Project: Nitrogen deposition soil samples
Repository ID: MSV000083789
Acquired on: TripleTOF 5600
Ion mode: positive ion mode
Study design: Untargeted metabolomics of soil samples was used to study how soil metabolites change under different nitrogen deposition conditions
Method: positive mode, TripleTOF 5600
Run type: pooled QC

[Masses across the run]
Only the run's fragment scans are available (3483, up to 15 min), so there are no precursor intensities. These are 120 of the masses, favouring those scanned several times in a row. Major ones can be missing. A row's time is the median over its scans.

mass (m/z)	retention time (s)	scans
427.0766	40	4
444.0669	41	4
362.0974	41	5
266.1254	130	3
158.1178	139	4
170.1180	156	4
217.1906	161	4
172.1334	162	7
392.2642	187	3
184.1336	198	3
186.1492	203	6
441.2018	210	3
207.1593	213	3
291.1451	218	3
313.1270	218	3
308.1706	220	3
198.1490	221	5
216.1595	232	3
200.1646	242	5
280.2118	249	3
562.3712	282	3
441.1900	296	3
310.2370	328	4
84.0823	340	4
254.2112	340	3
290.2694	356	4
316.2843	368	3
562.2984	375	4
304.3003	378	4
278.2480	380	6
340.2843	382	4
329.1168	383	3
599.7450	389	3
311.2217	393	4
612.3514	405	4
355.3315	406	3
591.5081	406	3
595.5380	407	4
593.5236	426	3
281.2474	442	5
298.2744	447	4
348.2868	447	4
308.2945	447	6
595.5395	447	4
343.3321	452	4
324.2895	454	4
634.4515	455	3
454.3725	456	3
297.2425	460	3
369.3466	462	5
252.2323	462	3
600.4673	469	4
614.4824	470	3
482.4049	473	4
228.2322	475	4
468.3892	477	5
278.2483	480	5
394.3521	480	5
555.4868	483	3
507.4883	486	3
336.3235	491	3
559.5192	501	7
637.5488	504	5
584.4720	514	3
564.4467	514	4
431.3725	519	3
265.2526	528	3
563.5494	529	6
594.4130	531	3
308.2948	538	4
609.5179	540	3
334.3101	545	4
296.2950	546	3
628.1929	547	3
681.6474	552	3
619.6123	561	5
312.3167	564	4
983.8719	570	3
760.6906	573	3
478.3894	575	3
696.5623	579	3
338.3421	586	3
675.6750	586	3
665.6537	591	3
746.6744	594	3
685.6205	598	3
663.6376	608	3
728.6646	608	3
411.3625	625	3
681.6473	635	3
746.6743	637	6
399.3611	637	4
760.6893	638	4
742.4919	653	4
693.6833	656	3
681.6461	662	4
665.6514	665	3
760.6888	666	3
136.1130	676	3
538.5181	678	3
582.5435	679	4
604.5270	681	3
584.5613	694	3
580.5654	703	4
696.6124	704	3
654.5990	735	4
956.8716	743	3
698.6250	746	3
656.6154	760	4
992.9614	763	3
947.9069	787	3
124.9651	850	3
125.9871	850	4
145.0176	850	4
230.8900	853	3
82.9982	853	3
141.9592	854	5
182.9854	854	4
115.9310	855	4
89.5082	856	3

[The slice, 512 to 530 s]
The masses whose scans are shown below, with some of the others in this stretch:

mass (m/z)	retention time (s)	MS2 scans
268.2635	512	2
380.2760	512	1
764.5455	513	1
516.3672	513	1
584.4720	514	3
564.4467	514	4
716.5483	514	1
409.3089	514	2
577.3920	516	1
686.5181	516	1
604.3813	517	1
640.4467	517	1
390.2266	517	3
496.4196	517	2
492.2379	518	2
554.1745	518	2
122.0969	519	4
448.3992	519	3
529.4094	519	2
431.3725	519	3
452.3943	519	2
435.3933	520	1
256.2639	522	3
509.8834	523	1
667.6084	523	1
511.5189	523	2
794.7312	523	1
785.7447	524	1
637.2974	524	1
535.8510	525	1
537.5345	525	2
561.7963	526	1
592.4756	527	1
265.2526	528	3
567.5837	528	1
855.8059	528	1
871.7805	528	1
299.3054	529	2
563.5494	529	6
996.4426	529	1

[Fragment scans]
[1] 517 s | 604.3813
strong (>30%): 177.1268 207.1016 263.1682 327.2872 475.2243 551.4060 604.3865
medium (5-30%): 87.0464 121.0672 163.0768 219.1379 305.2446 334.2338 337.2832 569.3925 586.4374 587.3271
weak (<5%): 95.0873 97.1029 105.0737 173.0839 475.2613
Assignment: The ion is C34H54NO8+. Confidence 0.98. Likely class: Benzene and substituted derivatives.
Fragment ions: 95.0873: C7H11+; 163.0768: C10H11O2+; 177.1268: C12H17O+; 207.1016: C12H15O3+; 219.1379: C14H19O2+; 327.2872: C20H39O3+; 604.3865: C34H54NO8+ (precursor)

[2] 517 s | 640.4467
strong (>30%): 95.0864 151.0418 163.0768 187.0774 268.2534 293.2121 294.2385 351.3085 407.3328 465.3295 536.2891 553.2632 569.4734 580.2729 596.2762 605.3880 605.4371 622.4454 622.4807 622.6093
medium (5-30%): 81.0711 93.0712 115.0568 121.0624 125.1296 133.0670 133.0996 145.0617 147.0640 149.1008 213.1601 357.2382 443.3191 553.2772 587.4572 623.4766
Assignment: Fragments with one fitting formula: 95.0864 C7H11+, 93.0712 C7H9+, 81.0711 C6H9+.

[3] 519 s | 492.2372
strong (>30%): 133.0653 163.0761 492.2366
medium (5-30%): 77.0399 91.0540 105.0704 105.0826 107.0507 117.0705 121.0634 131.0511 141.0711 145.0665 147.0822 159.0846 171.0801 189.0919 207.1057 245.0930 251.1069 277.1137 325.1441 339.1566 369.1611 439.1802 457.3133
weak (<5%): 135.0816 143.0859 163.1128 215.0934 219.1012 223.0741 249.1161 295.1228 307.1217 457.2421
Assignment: The ion is C29H34NO6+. Confidence 0.99.
Fragment ions: 77.0399: C6H5+; 91.0540: C7H7+; 105.0704: C8H9+; 107.0507: C7H7O+; 117.0705: C9H9+; 121.0634: C8H9O+; 131.0511: C9H7O+; 133.0653: C9H9O+; 135.0816: C9H11O+; 141.0711: C11H9+; 143.0859: C11H11+; 145.0665: C10H9O+; 147.0822: C10H11O+; 163.0761: C10H11O2+; 163.1128: C11H15O+; 171.0801: C12H11O+; 189.0919: C12H13O2+; 215.0934: C10H15O5+; 219.1012: C13H15O3+; 223.0741: C15H11O2+; 251.1069: C17H15O2+; 325.1441: C20H21O4+; 339.1566: C21H23O4+; 492.2366: C29H34NO6+ (precursor)

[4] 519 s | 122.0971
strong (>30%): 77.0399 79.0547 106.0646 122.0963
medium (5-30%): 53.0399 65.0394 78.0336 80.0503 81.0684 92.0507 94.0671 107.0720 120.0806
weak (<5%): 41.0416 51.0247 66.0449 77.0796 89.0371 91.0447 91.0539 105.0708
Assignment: Likely formula C8H11N ([M+H]+, ion C8H12N+). Confidence 0.99. Likely class: Pyridines and derivatives.
Fragment ions: 51.0247: C4H3+ loss of C4H9N; 53.0399: C4H5+ loss of C4H7N; 65.0394: C5H5+ loss of C3H7N; 77.0399: C6H5+ loss of C2H7N; 78.0336: C5H4N+ loss of C3H8; 79.0547: C6H7+ loss of C2H5N; 80.0503: C5H6N+ loss of C3H6; 81.0684: C6H9+ loss of C2H3N; 91.0539: C7H7+ loss of CH5N; 92.0507: C6H6N+ loss of C2H6; 94.0671: C6H8N+ loss of C2H4; 105.0708: C8H9+ loss of NH3; 106.0646: C7H8N+ loss of CH4
Ranked candidates for C8H11N [M+H]+: 2,4,6-Trimethylpyridine, Cc1cc(C)nc(C)c1 0.15; 2,3,6-trimethylpyridine, Cc1ccc(C)c(C)n1 0.06; 2,3,5-Trimethylpyridine, Cc1cnc(C)c(C)c1 0.04; none of these 0.75

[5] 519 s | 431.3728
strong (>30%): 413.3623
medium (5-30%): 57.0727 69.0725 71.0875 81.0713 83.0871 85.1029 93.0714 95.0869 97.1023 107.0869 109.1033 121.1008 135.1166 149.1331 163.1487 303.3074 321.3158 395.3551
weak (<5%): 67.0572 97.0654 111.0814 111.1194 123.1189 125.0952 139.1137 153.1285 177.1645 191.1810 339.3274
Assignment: Likely formula C25H50O5 ([M+H]+, ion C25H51O5+). Confidence 1.00. Likely class: Fatty Acyls.
Fragment ions: 71.0875: C5H11+; 81.0713: C6H9+; 83.0871: C6H11+; 85.1029: C6H13+; 93.0714: C7H9+; 95.0869: C7H11+; 97.1023: C7H13+; 107.0869: C8H11+; 109.1033: C8H13+; 121.1008: C9H13+; 135.1166: C10H15+; 149.1331: C11H17+; 163.1487: C12H19+; 177.1645: C13H21+; 303.3074: C22H39+; 321.3158: C22H41O+; 395.3551: C25H47O3+ loss of 2 H2O; 413.3623: C25H49O4+ loss of H2O

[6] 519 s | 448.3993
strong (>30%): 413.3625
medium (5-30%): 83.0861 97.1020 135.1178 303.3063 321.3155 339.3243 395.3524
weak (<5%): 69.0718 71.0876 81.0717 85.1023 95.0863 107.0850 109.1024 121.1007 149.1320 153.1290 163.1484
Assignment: Appears at about the same time as scan 5, and the two masses fit one molecule, C25H50O5, as [M+H]+ there and [M+NH4]+ here. A weak lead: MG 22:0;O, C25H50O5, [M+NH4]+. Confidence 0.67.
Fragment ions: 69.0718: C5H9+; 71.0876: C5H11+; 83.0861: C6H11+; 85.1023: C6H13+; 95.0863: C7H11+; 97.1020: C7H13+; 121.1007: C9H13+; 135.1178: C10H15+; 149.1320: C11H17+; 303.3063: C22H39+; 321.3155: C22H41O+; 339.3243: C22H43O2+; 395.3524: C25H47O3+ loss of 2 H2O + NH3; 413.3625: C25H49O4+ loss of H2O + NH3

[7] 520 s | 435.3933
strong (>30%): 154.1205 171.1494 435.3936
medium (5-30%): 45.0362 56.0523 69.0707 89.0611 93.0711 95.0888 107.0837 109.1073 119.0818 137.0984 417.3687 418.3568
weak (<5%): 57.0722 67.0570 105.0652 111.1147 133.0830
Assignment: Fragments with one fitting formula: 137.0984 C9H13O+, 93.0711 C7H9+, 89.0611 C4H9O2+, 69.0707 C5H9+.

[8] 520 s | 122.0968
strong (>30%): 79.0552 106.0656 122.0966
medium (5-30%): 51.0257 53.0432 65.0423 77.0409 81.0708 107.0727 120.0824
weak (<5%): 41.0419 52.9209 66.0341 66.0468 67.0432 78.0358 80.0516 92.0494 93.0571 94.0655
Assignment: Likely formula C8H11N ([M+H]+, ion C8H12N+). Confidence 0.98. Likely class: Pyridines and derivatives.
Fragment ions: 66.0341: C4H4N+ loss of C4H8; 78.0358: C5H4N+ loss of C3H8; 79.0552: C6H7+ loss of C2H5N; 80.0516: C5H6N+ loss of C3H6; 81.0708: C6H9+ loss of C2H3N; 92.0494: C6H6N+ loss of C2H6; 94.0655: C6H8N+ loss of C2H4; 106.0656: C7H8N+ loss of CH4; 122.0966: C8H12N+ (precursor)
Ranked candidates for C8H11N [M+H]+: 2,4,6-Trimethylpyridine, Cc1cc(C)nc(C)c1 0.15; 2,3,6-trimethylpyridine, Cc1ccc(C)c(C)n1 0.06; 2,3,5-Trimethylpyridine, Cc1cnc(C)c(C)c1 0.04; none of these 0.75

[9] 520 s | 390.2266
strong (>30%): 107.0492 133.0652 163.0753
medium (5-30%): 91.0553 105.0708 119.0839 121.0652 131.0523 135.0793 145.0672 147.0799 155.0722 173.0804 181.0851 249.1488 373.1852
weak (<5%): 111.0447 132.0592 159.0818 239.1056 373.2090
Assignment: The ion is C22H32NO5+. Confidence 0.99.
Fragment ions: 91.0553: C7H7+; 105.0708: C8H9+; 107.0492: C7H7O+; 111.0447: C6H7O2+; 121.0652: C8H9O+; 133.0652: C9H9O+; 135.0793: C9H11O+; 147.0799: C10H11O+; 155.0722: C8H11O3+; 163.0753: C10H11O2+; 173.0804: C8H13O4+; 181.0851: C10H13O3+; 249.1488: C15H21O3+

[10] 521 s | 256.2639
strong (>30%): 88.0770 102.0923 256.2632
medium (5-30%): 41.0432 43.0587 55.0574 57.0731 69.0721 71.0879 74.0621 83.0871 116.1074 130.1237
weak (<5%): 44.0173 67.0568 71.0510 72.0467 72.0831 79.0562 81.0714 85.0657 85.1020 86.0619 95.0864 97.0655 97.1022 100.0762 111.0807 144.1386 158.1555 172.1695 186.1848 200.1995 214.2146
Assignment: The ion is C16H34NO+. Confidence 1.00. Likely class: Fatty Acyls. May be an in-source fragment.
Fragment ions: 74.0621: C3H8NO+; 81.0714: C6H9+; 83.0871: C6H11+; 85.1020: C6H13+; 86.0619: C4H8NO+; 88.0770: C4H10NO+; 95.0864: C7H11+; 97.0655: C6H9O+; 97.1022: C7H13+; 100.0762: C5H10NO+; 102.0923: C5H12NO+; 116.1074: C6H14NO+; 130.1237: C7H16NO+; 144.1386: C8H18NO+; 158.1555: C9H20NO+ loss of C7H14; 172.1695: C10H22NO+ loss of C6H12; 186.1848: C11H24NO+ loss of C5H10; 200.1995: C12H26NO+ loss of C4H8; 256.2632: C16H34NO+ (precursor)

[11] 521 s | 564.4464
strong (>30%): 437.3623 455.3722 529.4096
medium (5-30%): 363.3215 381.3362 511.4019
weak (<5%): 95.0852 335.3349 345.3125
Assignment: Likely formula C30H58O8 ([M+NH4]+, ion C30H62NO8+). Confidence 1.00. Likely class: Glycerolipids.
Fragment ions: 437.3623: C27H49O4+; 455.3722: C27H51O5+; 511.4019: C30H55O6+ loss of 2 H2O + NH3; 529.4096: C30H57O7+ loss of H2O + NH3
Ranked candidates for C30H58O8 [M+NH4]+: bis(2,3-dihydroxypropyl) tetracosanedioate, O=C(CCCCCCCCCCCCCCCCCCCCCCC(=O)OCC(O)CO)OCC(O)CO 0.49; O=C(CCCCCCCCCCCCCCCCCCCCCCC(=O)OC(CO)CO)OC(CO)CO (in silico) 0.03; none of these 0.48

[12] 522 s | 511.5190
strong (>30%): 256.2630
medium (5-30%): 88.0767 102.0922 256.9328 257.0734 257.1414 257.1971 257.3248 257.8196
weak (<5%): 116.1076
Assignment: The ion is C32H67N2O2+. Confidence 1.00. Likely class: Fatty Acyls.
Fragment ions: 88.0767: C4H10NO+; 102.0922: C5H12NO+; 116.1076: C6H14NO+; 256.2630: C16H34NO+

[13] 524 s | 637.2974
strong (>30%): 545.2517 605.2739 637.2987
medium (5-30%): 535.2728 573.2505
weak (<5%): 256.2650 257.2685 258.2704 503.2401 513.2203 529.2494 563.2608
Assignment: Likely formula C37H40N4O6 ([M+H]+, ion C37H41N4O6+). Confidence 0.96. Likely class: Tetrapyrroles and derivatives.
Fragment ions: 535.2728: C33H35N4O3+; 545.2517: C34H33N4O3+ loss of C3H8O3; 573.2505: C35H33N4O4+; 605.2739: C36H37N4O5+ loss of CH4O; 637.2987: C37H41N4O6+ (precursor)
Ranked candidates for C37H40N4O6 [M+H]+: C=Cc1c(C)c2cc3nc(c(CC(=O)OC)c4nc(cc5[nH]c(cc1[nH]2)c(C)c5CC)C(C)=C4C(=O)OC)C(=CCC(=O)OC)C3C 0.26; C=Cc1c(C)c2cc3nc(c(CCC(=O)OC)c4nc(cc5[nH]c(cc1[nH]2)c(C)c5CC)C(C)=C4C(=O)OC)C(CCC(=O)O)=C3C 0.03; none of these 0.71

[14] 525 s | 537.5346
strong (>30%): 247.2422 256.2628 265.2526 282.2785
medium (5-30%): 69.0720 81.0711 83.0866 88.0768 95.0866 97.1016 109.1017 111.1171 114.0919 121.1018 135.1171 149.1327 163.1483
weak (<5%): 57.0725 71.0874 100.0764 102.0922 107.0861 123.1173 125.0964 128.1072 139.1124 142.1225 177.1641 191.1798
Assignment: The ion is C34H69N2O2+. Confidence 0.96. Likely class: Fatty Acyls.
Fragment ions: 81.0711: C6H9+; 83.0866: C6H11+; 88.0768: C4H10NO+; 95.0866: C7H11+; 97.1016: C7H13+; 100.0764: C5H10NO+; 102.0922: C5H12NO+; 109.1017: C8H13+; 111.1171: C8H15+; 114.0919: C6H12NO+; 121.1018: C9H13+; 128.1072: C7H14NO+; 135.1171: C10H15+; 149.1327: C11H17+; 163.1483: C12H19+; 177.1641: C13H21+; 247.2422: C18H31+; 256.2628: C16H34NO+; 265.2526: C18H33O+; 282.2785: C18H36NO+

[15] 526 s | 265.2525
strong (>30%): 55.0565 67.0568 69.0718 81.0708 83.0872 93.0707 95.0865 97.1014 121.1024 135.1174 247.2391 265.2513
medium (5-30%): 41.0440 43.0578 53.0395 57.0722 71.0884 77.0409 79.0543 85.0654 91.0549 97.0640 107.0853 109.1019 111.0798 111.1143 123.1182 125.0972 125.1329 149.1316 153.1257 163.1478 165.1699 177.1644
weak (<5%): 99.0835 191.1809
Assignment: Likely formula C18H34O2 ([M+H-H2O]+, ion C18H33O+). Confidence 0.92. Likely class: Fatty Acyls.
Fragment ions: 53.0395: C4H5+; 69.0718: C5H9+; 79.0543: C6H7+; 81.0708: C6H9+; 83.0872: C6H11+; 85.0654: C5H9O+; 91.0549: C7H7+; 93.0707: C7H9+; 95.0865: C7H11+; 97.0640: C6H9O+; 97.1014: C7H13+; 107.0853: C8H11+; 109.1019: C8H13+; 111.0798: C7H11O+; 121.1024: C9H13+; 123.1182: C9H15+; 125.0972: C8H13O+; 125.1329: C9H17+; 135.1174: C10H15+; 149.1316: C11H17+; 163.1478: C12H19+; 177.1644: C13H21+ loss of C5H12O; 191.1809: C14H23+ loss of C4H10O; 265.2513: C18H33O+ (precursor)

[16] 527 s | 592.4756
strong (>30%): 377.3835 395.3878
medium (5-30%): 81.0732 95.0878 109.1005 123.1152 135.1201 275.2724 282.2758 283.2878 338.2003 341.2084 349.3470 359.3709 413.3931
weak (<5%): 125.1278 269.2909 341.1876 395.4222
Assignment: Likely formula C32H62O8 ([M+NH4]+, ion C32H66NO8+). Confidence 0.95.
Fragment ions: 109.1005: C8H13+; 275.2724: C20H35+; 395.3878: C26H51O2+; 395.4222: C27H55O+
Ranked candidates for C32H62O8 [M+NH4]+: 1-(O-Glucopyranosyl)-3-keto-25R-hexacosanol, CC(O)CCCCCCCCCCCCCCCCCCCCCC(=O)CCOC1OC(CO)C(O)C(O)C1O 0.20; none of these 0.80

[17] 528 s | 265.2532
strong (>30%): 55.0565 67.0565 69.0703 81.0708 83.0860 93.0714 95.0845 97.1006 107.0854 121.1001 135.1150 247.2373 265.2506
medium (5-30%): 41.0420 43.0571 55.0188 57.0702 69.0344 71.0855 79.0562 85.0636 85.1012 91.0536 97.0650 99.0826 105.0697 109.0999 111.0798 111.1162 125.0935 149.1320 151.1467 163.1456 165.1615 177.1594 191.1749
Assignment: Likely formula C18H34O2 ([M+H-H2O]+, ion C18H33O+). Confidence 0.92. Likely class: Fatty Acyls.
Fragment ions: 55.0188: C3H3O+; 57.0702: C4H9+; 69.0344: C4H5O+; 69.0703: C5H9+; 71.0855: C5H11+; 79.0562: C6H7+; 81.0708: C6H9+; 83.0860: C6H11+; 85.0636: C5H9O+; 85.1012: C6H13+; 91.0536: C7H7+; 93.0714: C7H9+; 95.0845: C7H11+; 97.0650: C6H9O+; 97.1006: C7H13+; 99.0826: C6H11O+; 105.0697: C8H9+; 107.0854: C8H11+; 109.0999: C8H13+; 111.0798: C7H11O+; 111.1162: C8H15+; 121.1001: C9H13+; 149.1320: C11H17+; 151.1467: C11H19+; 265.2506: C18H33O+ (precursor)

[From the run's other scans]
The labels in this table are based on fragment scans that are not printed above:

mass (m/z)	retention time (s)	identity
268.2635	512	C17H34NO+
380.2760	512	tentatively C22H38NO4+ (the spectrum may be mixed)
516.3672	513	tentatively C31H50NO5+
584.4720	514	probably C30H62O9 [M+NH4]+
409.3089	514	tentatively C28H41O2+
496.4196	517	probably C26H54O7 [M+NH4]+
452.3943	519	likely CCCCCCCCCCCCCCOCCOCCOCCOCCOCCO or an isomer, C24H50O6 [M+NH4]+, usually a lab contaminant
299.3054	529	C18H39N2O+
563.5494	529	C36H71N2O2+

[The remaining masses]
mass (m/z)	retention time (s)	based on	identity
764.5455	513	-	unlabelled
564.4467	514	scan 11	probably C30H58O8 [M+NH4]+
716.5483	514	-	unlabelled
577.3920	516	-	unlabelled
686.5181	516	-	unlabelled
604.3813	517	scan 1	C34H54NO8+
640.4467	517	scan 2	unlabelled
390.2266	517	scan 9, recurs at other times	C22H32NO5+ (perhaps background, or a peak's tail)
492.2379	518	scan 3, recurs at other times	C29H34NO6+ (perhaps background, or a peak's tail)
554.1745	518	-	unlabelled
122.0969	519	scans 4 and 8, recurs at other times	probably C8H11N [M+H]+ (perhaps background, or a peak's tail)
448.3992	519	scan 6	tentatively MG 22:0;O, C25H50O5 [M+NH4]+
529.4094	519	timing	probably [M+H-H2O]+ of the molecule that gives 564.4467 (C30H58O8)
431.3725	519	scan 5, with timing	probably [M+H]+ of the molecule that gives 448.3992 (tentatively MG 22:0;O)
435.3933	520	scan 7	unlabelled
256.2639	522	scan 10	C16H34NO+
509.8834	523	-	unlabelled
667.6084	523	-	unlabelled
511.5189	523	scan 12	C32H67N2O2+
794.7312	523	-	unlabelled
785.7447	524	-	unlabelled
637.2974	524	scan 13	probably C37H40N4O6 [M+H]+
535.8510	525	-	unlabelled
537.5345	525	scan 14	C34H69N2O2+
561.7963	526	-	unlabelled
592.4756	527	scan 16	probably C32H62O8 [M+NH4]+
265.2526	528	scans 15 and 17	probably C18H34O2 [M+H-H2O]+
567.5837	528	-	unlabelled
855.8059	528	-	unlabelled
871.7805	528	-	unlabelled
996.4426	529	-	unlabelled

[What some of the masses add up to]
- At 514 s, 2 masses probably come from one molecule, C30H58O8: 564.4467 [M+NH4]+ and 529.4094 [M+H-H2O]+.
- At 519 s, 2 masses probably come from one molecule, tentatively MG 22:0;O (C25H50O5): 448.3992 [M+NH4]+ and 431.3725 [M+H]+.